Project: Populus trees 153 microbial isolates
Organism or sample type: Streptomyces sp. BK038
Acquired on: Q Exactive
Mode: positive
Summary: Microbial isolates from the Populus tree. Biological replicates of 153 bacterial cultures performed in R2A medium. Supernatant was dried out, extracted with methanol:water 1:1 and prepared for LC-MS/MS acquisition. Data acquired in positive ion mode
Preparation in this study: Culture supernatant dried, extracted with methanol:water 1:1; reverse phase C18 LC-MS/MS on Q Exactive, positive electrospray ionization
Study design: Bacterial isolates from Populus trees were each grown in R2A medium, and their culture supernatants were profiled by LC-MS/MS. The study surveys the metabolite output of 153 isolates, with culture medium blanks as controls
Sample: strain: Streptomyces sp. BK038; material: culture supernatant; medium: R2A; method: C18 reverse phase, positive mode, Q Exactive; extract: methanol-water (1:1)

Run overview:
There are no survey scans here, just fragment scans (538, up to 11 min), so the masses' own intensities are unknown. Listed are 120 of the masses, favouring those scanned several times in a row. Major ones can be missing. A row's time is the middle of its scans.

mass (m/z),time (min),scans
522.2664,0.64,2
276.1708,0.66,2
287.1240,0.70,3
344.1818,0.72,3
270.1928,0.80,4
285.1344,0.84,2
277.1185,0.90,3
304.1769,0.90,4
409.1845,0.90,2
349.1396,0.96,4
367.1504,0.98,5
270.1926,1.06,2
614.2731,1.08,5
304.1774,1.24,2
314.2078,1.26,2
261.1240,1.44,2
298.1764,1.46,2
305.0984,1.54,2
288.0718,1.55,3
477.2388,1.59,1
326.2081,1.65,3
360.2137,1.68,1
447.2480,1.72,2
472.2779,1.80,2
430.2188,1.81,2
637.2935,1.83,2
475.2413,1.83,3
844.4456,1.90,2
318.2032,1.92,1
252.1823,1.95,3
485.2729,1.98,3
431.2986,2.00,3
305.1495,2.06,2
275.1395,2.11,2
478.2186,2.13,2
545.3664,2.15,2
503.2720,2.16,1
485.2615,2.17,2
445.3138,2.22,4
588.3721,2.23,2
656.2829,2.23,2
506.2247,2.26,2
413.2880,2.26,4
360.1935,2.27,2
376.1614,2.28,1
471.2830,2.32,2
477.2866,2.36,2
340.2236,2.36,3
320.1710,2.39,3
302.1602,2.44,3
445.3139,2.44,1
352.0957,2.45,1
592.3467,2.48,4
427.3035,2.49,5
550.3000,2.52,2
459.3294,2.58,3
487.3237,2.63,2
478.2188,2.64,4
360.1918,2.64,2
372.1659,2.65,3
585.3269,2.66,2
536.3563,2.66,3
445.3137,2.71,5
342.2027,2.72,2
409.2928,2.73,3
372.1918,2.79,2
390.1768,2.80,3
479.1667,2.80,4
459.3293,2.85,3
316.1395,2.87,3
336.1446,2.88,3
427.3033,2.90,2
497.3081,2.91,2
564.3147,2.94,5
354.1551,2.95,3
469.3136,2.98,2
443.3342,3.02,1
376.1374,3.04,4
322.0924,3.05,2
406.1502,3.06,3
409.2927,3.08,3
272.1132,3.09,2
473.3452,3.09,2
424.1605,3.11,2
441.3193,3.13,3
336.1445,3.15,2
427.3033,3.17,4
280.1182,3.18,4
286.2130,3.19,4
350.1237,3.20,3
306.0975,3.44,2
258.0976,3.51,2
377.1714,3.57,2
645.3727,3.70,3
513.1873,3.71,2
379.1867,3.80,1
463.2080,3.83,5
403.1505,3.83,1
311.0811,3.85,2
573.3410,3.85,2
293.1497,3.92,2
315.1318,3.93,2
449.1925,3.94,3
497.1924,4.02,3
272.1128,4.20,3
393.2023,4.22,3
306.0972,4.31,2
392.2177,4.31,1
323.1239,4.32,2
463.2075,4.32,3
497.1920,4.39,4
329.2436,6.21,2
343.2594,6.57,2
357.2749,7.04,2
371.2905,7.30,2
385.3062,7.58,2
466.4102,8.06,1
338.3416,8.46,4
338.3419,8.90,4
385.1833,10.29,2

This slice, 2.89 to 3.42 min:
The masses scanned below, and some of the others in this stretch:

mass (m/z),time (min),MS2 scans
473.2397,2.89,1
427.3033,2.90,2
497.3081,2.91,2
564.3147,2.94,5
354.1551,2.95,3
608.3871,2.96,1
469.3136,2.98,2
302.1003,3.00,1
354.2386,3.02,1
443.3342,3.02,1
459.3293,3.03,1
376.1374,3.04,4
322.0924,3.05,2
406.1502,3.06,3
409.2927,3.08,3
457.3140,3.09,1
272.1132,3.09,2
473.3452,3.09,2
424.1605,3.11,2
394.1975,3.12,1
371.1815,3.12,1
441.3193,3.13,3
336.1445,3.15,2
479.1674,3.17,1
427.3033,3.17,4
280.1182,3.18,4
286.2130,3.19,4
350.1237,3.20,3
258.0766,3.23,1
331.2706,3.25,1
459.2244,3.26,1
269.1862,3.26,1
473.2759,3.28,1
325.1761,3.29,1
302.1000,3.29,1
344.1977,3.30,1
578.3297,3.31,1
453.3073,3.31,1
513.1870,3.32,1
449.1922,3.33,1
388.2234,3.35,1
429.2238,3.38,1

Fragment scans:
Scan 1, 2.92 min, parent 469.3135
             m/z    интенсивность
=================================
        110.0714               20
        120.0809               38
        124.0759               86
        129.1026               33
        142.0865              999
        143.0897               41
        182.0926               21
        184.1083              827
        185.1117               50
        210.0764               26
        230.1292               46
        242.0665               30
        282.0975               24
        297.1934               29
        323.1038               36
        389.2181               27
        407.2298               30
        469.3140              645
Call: By mass alone: 142.0865 C7H12NO2+, 124.0759 C7H10NO+.

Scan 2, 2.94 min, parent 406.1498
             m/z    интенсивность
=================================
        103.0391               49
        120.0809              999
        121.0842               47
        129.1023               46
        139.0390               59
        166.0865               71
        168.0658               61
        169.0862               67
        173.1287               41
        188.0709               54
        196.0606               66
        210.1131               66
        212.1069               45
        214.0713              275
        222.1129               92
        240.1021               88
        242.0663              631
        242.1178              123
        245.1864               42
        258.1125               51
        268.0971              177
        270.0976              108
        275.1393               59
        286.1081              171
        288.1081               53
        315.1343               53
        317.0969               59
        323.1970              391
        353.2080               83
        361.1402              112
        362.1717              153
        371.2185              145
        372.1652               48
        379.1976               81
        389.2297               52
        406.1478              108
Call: Ion formula probably C20H24NO8+. (p = 0.53).
Peak formulas, by exact mass: 103.0391 = C4H7O3+ | 120.0809 = C8H10N+ | 139.0390 = C7H7O3+ | 166.0865 = C9H12NO2+ | 168.0658 = C8H10NO3+ | 169.0862 = C9H13O3+ | 188.0709 = C11H10NO2+ | 196.0606 = C9H10NO4+ | 210.1131 = C11H16NO3+ | 212.1069 = C14H14NO+ | 214.0713 = C9H12NO5+ | 222.1129 = C12H16NO3+ | 240.1021 = C15H14NO2+ | 242.0663 = C10H12NO6+ | 242.1178 = C15H16NO2+ | 258.1125 = C15H16NO3+ | 268.0971 = C16H14NO3+ | 270.0976 = C12H16NO6+ | 286.1081 = C16H16NO4+ | 288.1081 = C12H18NO7+ | 406.1478 = precursor

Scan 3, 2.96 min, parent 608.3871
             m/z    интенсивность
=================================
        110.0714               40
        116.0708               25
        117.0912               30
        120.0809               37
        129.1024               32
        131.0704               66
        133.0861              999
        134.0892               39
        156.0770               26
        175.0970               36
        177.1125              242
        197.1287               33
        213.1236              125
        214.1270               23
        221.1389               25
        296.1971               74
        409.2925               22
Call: Likely HO-PEG13-OH, OCCOCCOCCOCCOCCOCCOCCOCCOCCOCCOCCOCCOCCO (C26H54O14, [M+NH4]+). A better scan would help confirm this. (p = 0.72).
Peak formulas, by exact mass: 131.0704 = C6H11O3+ | 133.0861 = C6H13O3+ from *CCOCCOCCO | 177.1125 = C8H17O4+ from *CCOCCOCCOCCO
Structure candidates for C26H54O14 [M+NH4]+, most likely first: HO-PEG13-OH, OCCOCCOCCOCCOCCOCCOCCOCCOCCOCCOCCOCCOCCO (72%) | other (28%)

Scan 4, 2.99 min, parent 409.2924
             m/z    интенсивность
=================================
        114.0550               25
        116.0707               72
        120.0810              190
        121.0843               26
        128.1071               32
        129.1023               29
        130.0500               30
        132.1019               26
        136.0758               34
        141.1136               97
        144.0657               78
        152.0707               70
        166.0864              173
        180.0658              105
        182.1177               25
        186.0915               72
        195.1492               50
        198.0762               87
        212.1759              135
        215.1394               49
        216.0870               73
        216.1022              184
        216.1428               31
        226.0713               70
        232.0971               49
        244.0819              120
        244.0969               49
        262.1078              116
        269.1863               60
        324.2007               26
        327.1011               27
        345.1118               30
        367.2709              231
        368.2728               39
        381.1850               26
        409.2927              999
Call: Tentatively leupeptin, CC(=O)NC(CC(C)C)C(=O)NC(CC(C)C)C(=O)NC(C=O)CCCNC(=N)N or a related isomer (C20H38N6O4, [M+H-H2O]+). This ion alone may not settle the call. (p = 0.56).
Peak formulas, by exact mass: 114.0550 = C5H8NO2+ | 116.0707 = C5H10NO2+ | 120.0810 = C8H10N+ | 128.1071 = C7H14NO+ | 129.1023 = C6H13N2O+ | 130.0500 = C5H8NO3+ | 132.1019 = C6H14NO2+ | 136.0758 = C8H10NO+ | 141.1136 = C6H13N4+ | 144.0657 = C6H10NO3+ | 152.0707 = C8H10NO2+ | 166.0864 = C9H12NO2+ | 180.0658 = C9H10NO3+ | 182.1177 = C10H16NO2+ | 186.0915 = C12H12NO+ | 195.1492 = C11H19N2O+ | 212.1759 = C11H22N3O+ | 215.1394 = C10H19N2O3+ | 216.1022 = C13H14NO2+ | 269.1863 = C14H25N2O3+ | 367.2709 = C19H35N4O3+ | 409.2927 = precursor

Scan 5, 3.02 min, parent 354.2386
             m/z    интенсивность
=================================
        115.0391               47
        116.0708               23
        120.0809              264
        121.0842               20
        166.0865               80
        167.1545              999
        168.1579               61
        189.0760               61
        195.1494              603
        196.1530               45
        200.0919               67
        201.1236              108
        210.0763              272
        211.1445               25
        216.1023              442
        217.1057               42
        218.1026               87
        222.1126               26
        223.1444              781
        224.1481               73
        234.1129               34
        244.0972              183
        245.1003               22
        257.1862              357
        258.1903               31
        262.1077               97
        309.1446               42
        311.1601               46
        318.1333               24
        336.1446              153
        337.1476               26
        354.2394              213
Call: Ion C18H32N3O4+, likely [M+H]+ of C18H31N3O4; structure open. (p = 0.85).
Peak formulas, by exact mass: 115.0391 = C5H7O3+ | 120.0809 = C8H10N+ | 166.0865 = C9H12NO2+ | 167.1545 = C10H19N2+ | 195.1494 = C11H19N2O+ | 200.0919 = C9H14NO4+ | 201.1236 = C9H17N2O3+ | 210.0763 = C10H12NO4+ | 223.1444 = C12H19N2O2+ | 257.1862 = C13H25N2O3+ | 354.2394 = precursor

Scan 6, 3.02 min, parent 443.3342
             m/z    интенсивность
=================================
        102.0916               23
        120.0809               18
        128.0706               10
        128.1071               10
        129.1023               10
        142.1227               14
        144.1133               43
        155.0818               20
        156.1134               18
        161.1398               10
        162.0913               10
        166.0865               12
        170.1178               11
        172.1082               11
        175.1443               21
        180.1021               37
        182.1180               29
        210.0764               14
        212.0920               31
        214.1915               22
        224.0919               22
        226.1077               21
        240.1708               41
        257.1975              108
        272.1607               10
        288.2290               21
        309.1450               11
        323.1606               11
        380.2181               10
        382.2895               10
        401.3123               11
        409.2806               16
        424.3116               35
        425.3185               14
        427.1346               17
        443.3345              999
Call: Ion C21H43N6O4+, likely [M+H]+ of C21H42N6O4; structure open. (p = 0.84). Likely class: Carboxylic acids and derivatives.
Peak formulas, by exact mass: 102.0916 = C5H12NO+ | 120.0809 = C8H10N+ | 128.0706 = C6H10NO2+ | 128.1071 = C7H14NO+ | 129.1023 = C6H13N2O+ | 142.1227 = C8H16NO+ | 144.1133 = C6H14N3O+ | 155.0818 = C7H11N2O2+ | 156.1134 = C7H14N3O+ | 161.1398 = C6H17N4O+ | 162.0913 = C10H12NO+ | 166.0865 = C9H12NO2+ | 170.1178 = C9H16NO2+ | 172.1082 = C7H14N3O2+ | 175.1443 = C8H19N2O2+ | 180.1021 = C10H14NO2+ | 182.1180 = C10H16NO2+ | 210.0764 = C10H12NO4+ | 212.0920 = C10H14NO4+ | 214.1915 = C11H24N3O+ | 224.0919 = C11H14NO4+ | 226.1077 = C11H16NO4+ | 240.1708 = C12H22N3O2+ | 257.1975 = C12H25N4O2+ | 272.1607 = C12H22N3O4+ | 288.2290 = C14H30N3O3+ | 401.3123 = C20H41N4O4+ | 443.3345 = precursor

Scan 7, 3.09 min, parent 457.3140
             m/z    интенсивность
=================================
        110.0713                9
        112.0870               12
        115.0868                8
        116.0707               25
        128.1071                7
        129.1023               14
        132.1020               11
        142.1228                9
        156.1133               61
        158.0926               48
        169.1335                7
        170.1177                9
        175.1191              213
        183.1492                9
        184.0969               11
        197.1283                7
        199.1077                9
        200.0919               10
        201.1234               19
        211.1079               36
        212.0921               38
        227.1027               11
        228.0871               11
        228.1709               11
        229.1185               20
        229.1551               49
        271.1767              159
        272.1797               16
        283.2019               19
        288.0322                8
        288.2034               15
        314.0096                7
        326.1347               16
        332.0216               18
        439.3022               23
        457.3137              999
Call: Ion C21H41N6O5+, likely [M+H]+ of C21H40N6O5; structure open. (p = 0.98).
Peak formulas, by exact mass: 110.0713 = C5H8N3+ | 112.0870 = C5H10N3+ | 116.0707 = C5H10NO2+ | 129.1023 = C6H13N2O+ | 132.1020 = C6H14NO2+ | 142.1228 = C8H16NO+ | 156.1133 = C7H14N3O+ | 158.0926 = C6H12N3O2+ | 170.1177 = C9H16NO2+ | 175.1191 = C6H15N4O2+ | 183.1492 = C10H19N2O+ | 184.0969 = C9H14NO3+ | 199.1077 = C9H15N2O3+ | 200.0919 = C9H14NO4+ | 201.1234 = C9H17N2O3+ | 211.1079 = C10H15N2O3+ | 212.0921 = C10H14NO4+ | 227.1027 = C10H15N2O4+ | 228.1709 = C11H22N3O2+ | 229.1185 = C10H17N2O4+ | 229.1551 = C11H21N2O3+ | 271.1767 = C12H23N4O3+ | 283.2019 = C15H27N2O3+ | 288.2034 = C12H26N5O3+ | 439.3022 = C21H39N6O4+ | 457.3137 = precursor

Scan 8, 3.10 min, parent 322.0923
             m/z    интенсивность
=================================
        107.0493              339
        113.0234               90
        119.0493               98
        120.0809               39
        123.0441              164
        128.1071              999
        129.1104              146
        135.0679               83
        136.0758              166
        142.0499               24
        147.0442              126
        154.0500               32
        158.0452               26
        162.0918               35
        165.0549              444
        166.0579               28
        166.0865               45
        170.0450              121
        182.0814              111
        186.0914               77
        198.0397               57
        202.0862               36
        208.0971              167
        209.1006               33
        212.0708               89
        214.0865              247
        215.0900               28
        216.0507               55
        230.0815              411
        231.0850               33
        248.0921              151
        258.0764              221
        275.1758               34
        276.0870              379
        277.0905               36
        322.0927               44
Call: Ion C15H16NO7+, likely [M+H]+ of C15H15NO7; structure open. (p = 0.88). Likely class: Carboxylic acids and derivatives.
Peak formulas, by exact mass: 107.0493 = C7H7O+ | 113.0234 = C5H5O3+ | 119.0493 = C8H7O+ | 123.0441 = C7H7O2+ | 136.0758 = C8H10NO+ | 147.0442 = C9H7O2+ | 165.0549 = C9H9O3+ | 166.0865 = C9H12NO2+ | 170.0450 = C7H8NO4+ | 182.0814 = C9H12NO3+ | 186.0914 = C12H12NO+ | 198.0397 = C8H8NO5+ | 208.0971 = C11H14NO3+ | 212.0708 = C13H10NO2+ | 214.0865 = C13H12NO2+ | 216.0507 = C8H10NO6+ | 230.0815 = C13H12NO3+ | 248.0921 = C13H14NO4+ | 258.0764 = C14H12NO4+ | 276.0870 = C14H14NO5+ | 322.0927 = precursor

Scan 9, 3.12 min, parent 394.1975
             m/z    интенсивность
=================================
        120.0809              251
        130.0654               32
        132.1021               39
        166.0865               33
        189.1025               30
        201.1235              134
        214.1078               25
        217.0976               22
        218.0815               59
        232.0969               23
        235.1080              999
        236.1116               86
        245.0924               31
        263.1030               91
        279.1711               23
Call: Ion C19H28N3O6+, likely [M+H]+ of C19H27N3O6; structure open. (p = 1.00).
Peak formulas, by exact mass: 120.0809 = C8H10N+ | 201.1235 = C9H17N2O3+ | 218.0815 = C12H12NO3+ | 235.1080 = C12H15N2O3+ | 263.1030 = C13H15N2O4+
Structure candidates for C19H27N3O6 [M+H]+, most likely first: Asp-Phe-Leu, CC(C)CC(NC(=O)C(Cc1ccccc1)NC(=O)C(N)CC(=O)O)C(=O)O (11%) | Asp-Phe-Ile, CCC(C)C(NC(=O)C(Cc1ccccc1)NC(=O)C(N)CC(=O)O)C(=O)O (8%) | other (81%)

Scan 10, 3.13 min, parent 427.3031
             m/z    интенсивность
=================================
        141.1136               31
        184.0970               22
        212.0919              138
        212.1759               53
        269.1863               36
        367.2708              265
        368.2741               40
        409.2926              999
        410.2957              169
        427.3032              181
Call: [M+H]+ of C20H38N6O4; probably leupeptin, CC(=O)NC(CC(C)C)C(=O)NC(CC(C)C)C(=O)NC(C=O)CCCNC(=N)N or a near isomer. (p = 0.85). Likely class: Carboxylic acids and derivatives.
Peak formulas, by exact mass: 212.0919 = C10H14NO4+ | 212.1759 = C11H22N3O+ | 367.2708 = C19H35N4O3+ | 409.2926 = C20H37N6O3+ | 427.3032 = precursor

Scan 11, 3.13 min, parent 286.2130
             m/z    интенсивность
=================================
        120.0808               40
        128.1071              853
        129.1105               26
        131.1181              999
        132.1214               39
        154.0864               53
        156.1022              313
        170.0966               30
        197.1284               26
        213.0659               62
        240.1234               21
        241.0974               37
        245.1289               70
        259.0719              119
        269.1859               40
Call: Ion C14H28N3O3+, likely [M+H]+ of C14H27N3O3; structure open. (p = 0.94). Likely class: Carboxylic acids and derivatives.
Peak formulas, by exact mass: 120.0808 = C8H10N+ | 128.1071 = C7H14NO+ | 131.1181 = C6H15N2O+ | 154.0864 = C8H12NO2+ | 156.1022 = C8H14NO2+ | 269.1859 = C14H25N2O3+

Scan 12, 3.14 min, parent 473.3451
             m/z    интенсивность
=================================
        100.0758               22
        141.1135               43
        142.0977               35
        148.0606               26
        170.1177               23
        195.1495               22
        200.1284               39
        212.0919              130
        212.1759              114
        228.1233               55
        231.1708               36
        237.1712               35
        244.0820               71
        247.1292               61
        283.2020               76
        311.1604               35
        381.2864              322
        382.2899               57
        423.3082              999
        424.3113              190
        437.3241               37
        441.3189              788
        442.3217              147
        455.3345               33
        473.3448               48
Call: Precursor loses CH4O to 441.3189.

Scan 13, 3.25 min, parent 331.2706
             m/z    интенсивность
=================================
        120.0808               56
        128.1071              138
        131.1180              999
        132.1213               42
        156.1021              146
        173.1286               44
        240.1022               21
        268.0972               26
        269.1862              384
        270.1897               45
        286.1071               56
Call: By mass alone: 156.1021 C8H14NO2+, 131.1180 C6H15N2O+, 128.1071 C7H14NO+, 120.0808 C8H10N+.

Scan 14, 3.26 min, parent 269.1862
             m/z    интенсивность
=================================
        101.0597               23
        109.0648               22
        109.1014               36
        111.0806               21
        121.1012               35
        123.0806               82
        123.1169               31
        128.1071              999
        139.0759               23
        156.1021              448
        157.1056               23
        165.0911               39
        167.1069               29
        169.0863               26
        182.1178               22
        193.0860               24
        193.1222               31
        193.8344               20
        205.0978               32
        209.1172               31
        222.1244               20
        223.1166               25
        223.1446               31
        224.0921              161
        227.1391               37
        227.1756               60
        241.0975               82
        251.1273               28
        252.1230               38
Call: Comes out with scan 11, and the two masses fit one molecule, C14H27N3O3, as [M+H]+ there and [M+H-NH3]+ here. Without that clue: By mass alone: 156.1021 C8H14NO2+, 128.1071 C7H14NO+, 123.0806 C8H11O+. Formula candidates: C14H25N2O3+, score 0.23.

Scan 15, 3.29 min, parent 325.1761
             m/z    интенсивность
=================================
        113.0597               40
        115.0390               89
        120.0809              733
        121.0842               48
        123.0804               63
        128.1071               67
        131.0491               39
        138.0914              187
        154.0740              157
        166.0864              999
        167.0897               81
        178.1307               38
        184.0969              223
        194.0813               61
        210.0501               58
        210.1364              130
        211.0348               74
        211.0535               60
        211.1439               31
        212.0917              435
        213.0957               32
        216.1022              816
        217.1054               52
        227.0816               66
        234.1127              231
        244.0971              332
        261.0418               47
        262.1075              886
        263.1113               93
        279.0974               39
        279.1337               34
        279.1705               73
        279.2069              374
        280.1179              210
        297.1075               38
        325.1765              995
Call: Ion formula probably C16H25N2O5+. (p = 0.76).
Peak formulas, by exact mass: 115.0390 = C5H7O3+ | 120.0809 = C8H10N+ | 123.0804 = C8H11O+ | 128.1071 = C7H14NO+ | 138.0914 = C8H12NO+ | 154.0740 = C7H10N2O2+• | 166.0864 = C9H12NO2+ | 184.0969 = C9H14NO3+ | 194.0813 = C10H12NO3+ | 210.1364 = C11H18N2O2+• | 211.0348 = C8H7N2O5+ | 212.0917 = C10H14NO4+ | 216.1022 = C13H14NO2+ | 227.0816 = C13H11N2O2+ | 234.1127 = C13H16NO3+ | 244.0971 = C14H14NO3+ | 262.1075 = C14H16NO4+ | 279.1705 = C15H23N2O3+ | 280.1179 = C14H18NO5+ | 325.1765 = precursor

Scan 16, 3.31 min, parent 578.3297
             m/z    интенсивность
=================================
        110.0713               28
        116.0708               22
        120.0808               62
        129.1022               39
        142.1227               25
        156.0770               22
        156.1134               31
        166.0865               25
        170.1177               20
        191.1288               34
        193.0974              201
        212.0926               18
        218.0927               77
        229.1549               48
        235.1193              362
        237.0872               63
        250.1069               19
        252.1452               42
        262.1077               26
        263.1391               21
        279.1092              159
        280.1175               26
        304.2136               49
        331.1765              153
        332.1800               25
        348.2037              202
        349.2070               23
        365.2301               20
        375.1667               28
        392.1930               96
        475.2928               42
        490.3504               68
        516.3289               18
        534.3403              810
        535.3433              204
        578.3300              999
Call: Precursor loses CO2 to 534.3403. By mass alone: 120.0808 C8H10N+.

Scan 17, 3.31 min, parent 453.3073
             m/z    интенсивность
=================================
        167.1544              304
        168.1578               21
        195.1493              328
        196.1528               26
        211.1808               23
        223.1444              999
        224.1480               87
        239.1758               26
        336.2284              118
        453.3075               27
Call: Ion C23H41N4O5+, likely [M+H]+ of C23H40N4O5; structure open. (p = 0.73).
Peak formulas, by exact mass: 167.1544 = C10H19N2+ | 195.1493 = C11H19N2O+ | 223.1444 = C12H19N2O2+ | 336.2284 = C18H30N3O3+ | 453.3075 = precursor

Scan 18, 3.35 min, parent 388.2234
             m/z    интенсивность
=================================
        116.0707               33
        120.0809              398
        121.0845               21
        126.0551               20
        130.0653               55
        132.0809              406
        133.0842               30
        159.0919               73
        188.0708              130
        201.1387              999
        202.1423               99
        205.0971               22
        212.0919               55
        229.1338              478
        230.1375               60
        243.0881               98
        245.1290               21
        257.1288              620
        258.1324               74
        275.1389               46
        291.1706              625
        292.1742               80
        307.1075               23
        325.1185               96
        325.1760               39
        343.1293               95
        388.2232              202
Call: Ion C21H30N3O4+, likely [M+H]+ of C21H29N3O4; structure open. (p = 0.86). Likely class: Carboxylic acids and derivatives.
Peak formulas, by exact mass: 120.0809 = C8H10N+ | 130.0653 = C9H8N+ | 132.0809 = C9H10N+ | 159.0919 = C10H11N2+ | 188.0708 = C11H10NO2+ | 201.1387 = C13H17N2+ | 212.0919 = C10H14NO4+ | 229.1338 = C14H17N2O+ | 257.1288 = C15H17N2O2+ | 275.1389 = C15H19N2O3+ | 291.1706 = C16H23N2O3+ | 388.2232 = precursor

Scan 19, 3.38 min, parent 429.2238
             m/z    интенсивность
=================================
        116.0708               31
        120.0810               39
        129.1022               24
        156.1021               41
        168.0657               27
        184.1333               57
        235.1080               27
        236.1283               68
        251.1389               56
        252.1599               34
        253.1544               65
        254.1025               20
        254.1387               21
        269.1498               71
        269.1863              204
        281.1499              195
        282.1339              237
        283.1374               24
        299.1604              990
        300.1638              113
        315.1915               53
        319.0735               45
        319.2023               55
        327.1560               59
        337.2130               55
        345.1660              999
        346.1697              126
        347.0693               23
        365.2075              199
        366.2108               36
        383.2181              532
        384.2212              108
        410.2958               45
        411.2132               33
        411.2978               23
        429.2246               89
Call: Ion C20H33N2O8+, likely [M+H]+ of C20H32N2O8; structure open. (p = 0.89). Likely class: Carboxylic acids and derivatives.
Peak formulas, by exact mass: 156.1021 = C8H14NO2+ | 184.1333 = C10H18NO2+ | 236.1283 = C13H18NO3+ | 251.1389 = C13H19N2O3+ | 253.1544 = C13H21N2O3+ | 269.1498 = C13H21N2O4+ | 269.1863 = C14H25N2O3+ | 281.1499 = C14H21N2O4+ | 282.1339 = C14H20NO5+ | 299.1604 = C14H23N2O5+ | 315.1915 = C15H27N2O5+ | 319.2023 = C18H27N2O3+ | 327.1560 = C15H23N2O6+ | 337.2130 = C18H29N2O4+ | 345.1660 = C15H25N2O7+ | 365.2075 = C19H29N2O5+ | 383.2181 = C19H31N2O6+ | 429.2246 = precursor

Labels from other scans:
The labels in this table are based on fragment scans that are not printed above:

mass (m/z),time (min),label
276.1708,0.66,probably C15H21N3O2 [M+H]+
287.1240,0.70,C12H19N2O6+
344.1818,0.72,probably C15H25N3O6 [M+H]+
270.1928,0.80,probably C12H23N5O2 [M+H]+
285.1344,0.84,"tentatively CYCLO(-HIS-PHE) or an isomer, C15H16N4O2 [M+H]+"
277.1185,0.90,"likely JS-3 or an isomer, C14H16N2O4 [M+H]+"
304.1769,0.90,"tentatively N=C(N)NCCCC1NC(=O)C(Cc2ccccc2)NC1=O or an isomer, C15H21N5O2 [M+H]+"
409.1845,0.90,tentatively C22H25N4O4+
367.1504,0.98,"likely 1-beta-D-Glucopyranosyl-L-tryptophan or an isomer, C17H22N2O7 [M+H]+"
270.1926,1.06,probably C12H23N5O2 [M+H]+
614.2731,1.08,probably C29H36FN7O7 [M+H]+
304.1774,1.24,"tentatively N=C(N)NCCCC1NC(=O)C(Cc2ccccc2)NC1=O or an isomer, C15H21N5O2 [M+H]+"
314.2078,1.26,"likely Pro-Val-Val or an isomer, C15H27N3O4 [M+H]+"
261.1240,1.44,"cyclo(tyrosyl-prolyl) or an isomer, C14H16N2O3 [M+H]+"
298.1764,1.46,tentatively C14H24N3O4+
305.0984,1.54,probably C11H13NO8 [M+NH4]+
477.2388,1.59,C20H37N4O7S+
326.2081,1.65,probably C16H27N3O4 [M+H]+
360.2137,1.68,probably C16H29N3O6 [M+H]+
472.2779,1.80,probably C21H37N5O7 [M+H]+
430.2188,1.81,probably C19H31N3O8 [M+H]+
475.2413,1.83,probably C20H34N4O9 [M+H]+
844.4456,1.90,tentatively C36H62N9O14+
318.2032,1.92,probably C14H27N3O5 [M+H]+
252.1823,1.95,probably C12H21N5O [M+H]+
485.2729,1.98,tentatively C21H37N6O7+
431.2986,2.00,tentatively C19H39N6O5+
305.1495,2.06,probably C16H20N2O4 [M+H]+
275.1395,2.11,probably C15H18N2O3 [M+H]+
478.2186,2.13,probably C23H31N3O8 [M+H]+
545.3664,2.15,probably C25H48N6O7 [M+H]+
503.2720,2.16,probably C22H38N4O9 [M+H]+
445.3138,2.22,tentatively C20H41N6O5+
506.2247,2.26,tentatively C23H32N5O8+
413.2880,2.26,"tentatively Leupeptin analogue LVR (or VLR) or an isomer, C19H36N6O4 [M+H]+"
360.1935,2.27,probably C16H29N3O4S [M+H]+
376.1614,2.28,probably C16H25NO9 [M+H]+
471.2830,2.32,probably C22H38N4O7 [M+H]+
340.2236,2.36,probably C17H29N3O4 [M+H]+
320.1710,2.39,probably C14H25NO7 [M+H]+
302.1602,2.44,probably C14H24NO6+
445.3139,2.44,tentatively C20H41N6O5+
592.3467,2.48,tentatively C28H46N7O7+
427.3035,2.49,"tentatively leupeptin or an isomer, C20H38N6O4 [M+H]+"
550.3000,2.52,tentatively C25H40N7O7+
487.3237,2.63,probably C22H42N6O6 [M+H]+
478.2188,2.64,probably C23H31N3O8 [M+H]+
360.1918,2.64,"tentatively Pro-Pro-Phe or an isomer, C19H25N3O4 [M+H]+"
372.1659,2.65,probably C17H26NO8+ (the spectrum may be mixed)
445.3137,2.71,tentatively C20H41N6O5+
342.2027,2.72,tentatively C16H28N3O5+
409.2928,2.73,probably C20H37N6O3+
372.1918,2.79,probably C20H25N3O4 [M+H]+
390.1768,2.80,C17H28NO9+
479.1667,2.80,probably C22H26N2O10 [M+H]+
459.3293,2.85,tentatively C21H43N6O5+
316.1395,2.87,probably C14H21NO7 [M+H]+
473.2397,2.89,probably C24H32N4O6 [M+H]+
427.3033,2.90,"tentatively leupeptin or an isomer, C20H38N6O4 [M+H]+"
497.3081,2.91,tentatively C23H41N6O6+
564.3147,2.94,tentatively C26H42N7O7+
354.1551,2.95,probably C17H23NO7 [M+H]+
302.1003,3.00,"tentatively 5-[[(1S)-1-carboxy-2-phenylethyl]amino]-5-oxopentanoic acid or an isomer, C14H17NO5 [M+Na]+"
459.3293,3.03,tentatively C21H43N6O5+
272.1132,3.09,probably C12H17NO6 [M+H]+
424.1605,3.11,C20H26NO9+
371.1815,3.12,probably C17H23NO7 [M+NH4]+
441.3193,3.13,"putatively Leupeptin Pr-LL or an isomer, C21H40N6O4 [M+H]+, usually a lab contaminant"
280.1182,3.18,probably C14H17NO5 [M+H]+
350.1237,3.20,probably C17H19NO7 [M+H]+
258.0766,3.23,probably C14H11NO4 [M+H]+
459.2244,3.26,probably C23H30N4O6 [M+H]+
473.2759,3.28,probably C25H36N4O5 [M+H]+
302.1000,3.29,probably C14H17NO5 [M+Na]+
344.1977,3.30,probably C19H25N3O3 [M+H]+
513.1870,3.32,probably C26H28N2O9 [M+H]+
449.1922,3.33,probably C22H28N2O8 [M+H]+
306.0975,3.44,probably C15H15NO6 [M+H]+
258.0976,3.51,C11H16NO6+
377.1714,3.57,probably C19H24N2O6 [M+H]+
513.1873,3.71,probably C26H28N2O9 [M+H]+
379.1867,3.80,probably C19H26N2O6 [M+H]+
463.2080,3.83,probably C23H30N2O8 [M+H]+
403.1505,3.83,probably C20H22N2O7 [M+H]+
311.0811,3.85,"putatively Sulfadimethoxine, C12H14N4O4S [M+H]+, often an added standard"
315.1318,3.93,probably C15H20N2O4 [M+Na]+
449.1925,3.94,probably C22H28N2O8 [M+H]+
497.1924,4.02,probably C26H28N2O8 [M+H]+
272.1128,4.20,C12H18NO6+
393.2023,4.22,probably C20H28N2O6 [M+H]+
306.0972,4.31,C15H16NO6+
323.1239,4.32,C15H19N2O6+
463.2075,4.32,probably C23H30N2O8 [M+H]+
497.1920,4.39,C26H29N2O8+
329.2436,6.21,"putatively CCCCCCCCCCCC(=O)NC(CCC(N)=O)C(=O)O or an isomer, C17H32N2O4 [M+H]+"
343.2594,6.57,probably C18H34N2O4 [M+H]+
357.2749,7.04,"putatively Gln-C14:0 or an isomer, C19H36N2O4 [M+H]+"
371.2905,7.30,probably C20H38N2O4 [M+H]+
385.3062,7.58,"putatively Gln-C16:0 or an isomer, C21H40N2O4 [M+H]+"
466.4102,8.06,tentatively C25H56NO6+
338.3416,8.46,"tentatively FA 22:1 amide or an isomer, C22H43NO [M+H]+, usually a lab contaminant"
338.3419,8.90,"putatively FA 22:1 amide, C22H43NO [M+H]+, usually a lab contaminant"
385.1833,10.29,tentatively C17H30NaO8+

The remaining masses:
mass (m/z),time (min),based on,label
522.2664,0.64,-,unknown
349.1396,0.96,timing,probably [M+H-H2O]+ of the molecule that gives 367.1504 (likely 1-beta-D-Glucopyranosyl-L-tryptophan or an isomer)
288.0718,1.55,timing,probably [M+H]+ of the molecule that gives 305.0984 (C11H13NO8)
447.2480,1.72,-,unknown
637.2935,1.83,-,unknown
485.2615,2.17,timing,probably [M+H-H2O]+ of the molecule that gives 503.2720 (C22H38N4O9)
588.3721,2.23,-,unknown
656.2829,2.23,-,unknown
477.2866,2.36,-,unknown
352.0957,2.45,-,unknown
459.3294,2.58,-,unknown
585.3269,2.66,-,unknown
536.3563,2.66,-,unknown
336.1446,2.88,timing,probably [M+H-H2O]+ of the molecule that gives 354.1551 (C17H23NO7)
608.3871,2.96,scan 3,"likely HO-PEG13-OH, C26H54O14 [M+NH4]+, usually a lab contaminant"
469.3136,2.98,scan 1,unknown
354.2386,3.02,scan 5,probably C18H31N3O4 [M+H]+
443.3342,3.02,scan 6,probably C21H42N6O4 [M+H]+
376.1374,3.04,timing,probably [M+Na]+ of the molecule that gives 354.1551 (C17H23NO7)
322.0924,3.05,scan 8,probably C15H15NO7 [M+H]+
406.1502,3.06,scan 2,tentatively C20H24NO8+
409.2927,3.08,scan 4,"tentatively leupeptin or an isomer, C20H38N6O4 [M+H-H2O]+"
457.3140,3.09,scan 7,probably C21H40N6O5 [M+H]+
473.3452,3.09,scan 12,unknown
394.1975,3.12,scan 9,probably C19H27N3O6 [M+H]+
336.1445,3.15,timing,probably [M+H-H2O]+ of the molecule that gives 371.1815 (C17H23NO7)
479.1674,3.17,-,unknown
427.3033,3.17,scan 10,"likely leupeptin or an isomer, C20H38N6O4 [M+H]+"
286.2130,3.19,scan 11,probably C14H27N3O3 [M+H]+
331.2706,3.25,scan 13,unknown
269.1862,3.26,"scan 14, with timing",probably [M+H-NH3]+ of the molecule that gives 286.2130 (C14H27N3O3)
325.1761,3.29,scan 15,tentatively C16H25N2O5+
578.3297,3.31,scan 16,unknown
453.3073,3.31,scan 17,probably C23H40N4O5 [M+H]+
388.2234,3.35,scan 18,probably C21H29N3O4 [M+H]+
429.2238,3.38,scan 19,probably C20H32N2O8 [M+H]+
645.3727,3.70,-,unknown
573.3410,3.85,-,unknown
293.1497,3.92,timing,probably [M+H]+ of the molecule that gives 315.1318 (C15H20N2O4)
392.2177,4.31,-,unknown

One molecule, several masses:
- At 0.98 min, 2 masses probably come from one molecule, likely 1-beta-D-Glucopyranosyl-L-tryptophan or an isomer (C17H22N2O7): 367.1504 [M+H]+ and 349.1396 [M+H-H2O]+.
- At 1.54 min, 2 masses probably come from one molecule, C11H13NO8: 305.0984 [M+NH4]+ and 288.0718 [M+H]+.
- At 2.16 min, 2 masses probably come from one molecule, C22H38N4O9: 503.2720 [M+H]+ and 485.2615 [M+H-H2O]+.
- At 2.95 min, 3 masses probably come from one molecule, C17H23NO7: 354.1551 [M+H]+, 376.1374 [M+Na]+ and 336.1446 [M+H-H2O]+.
- At 3.12 min, 2 masses probably come from one molecule, C17H23NO7: 371.1815 [M+NH4]+ and 336.1445 [M+H-H2O]+.
- At 3.19 min, 2 masses probably come from one molecule, C14H27N3O3: 286.2130 [M+H]+ and 269.1862 [M+H-NH3]+.
- At 3.93 min, 2 masses probably come from one molecule, C15H20N2O4: 315.1318 [M+Na]+ and 293.1497 [M+H]+.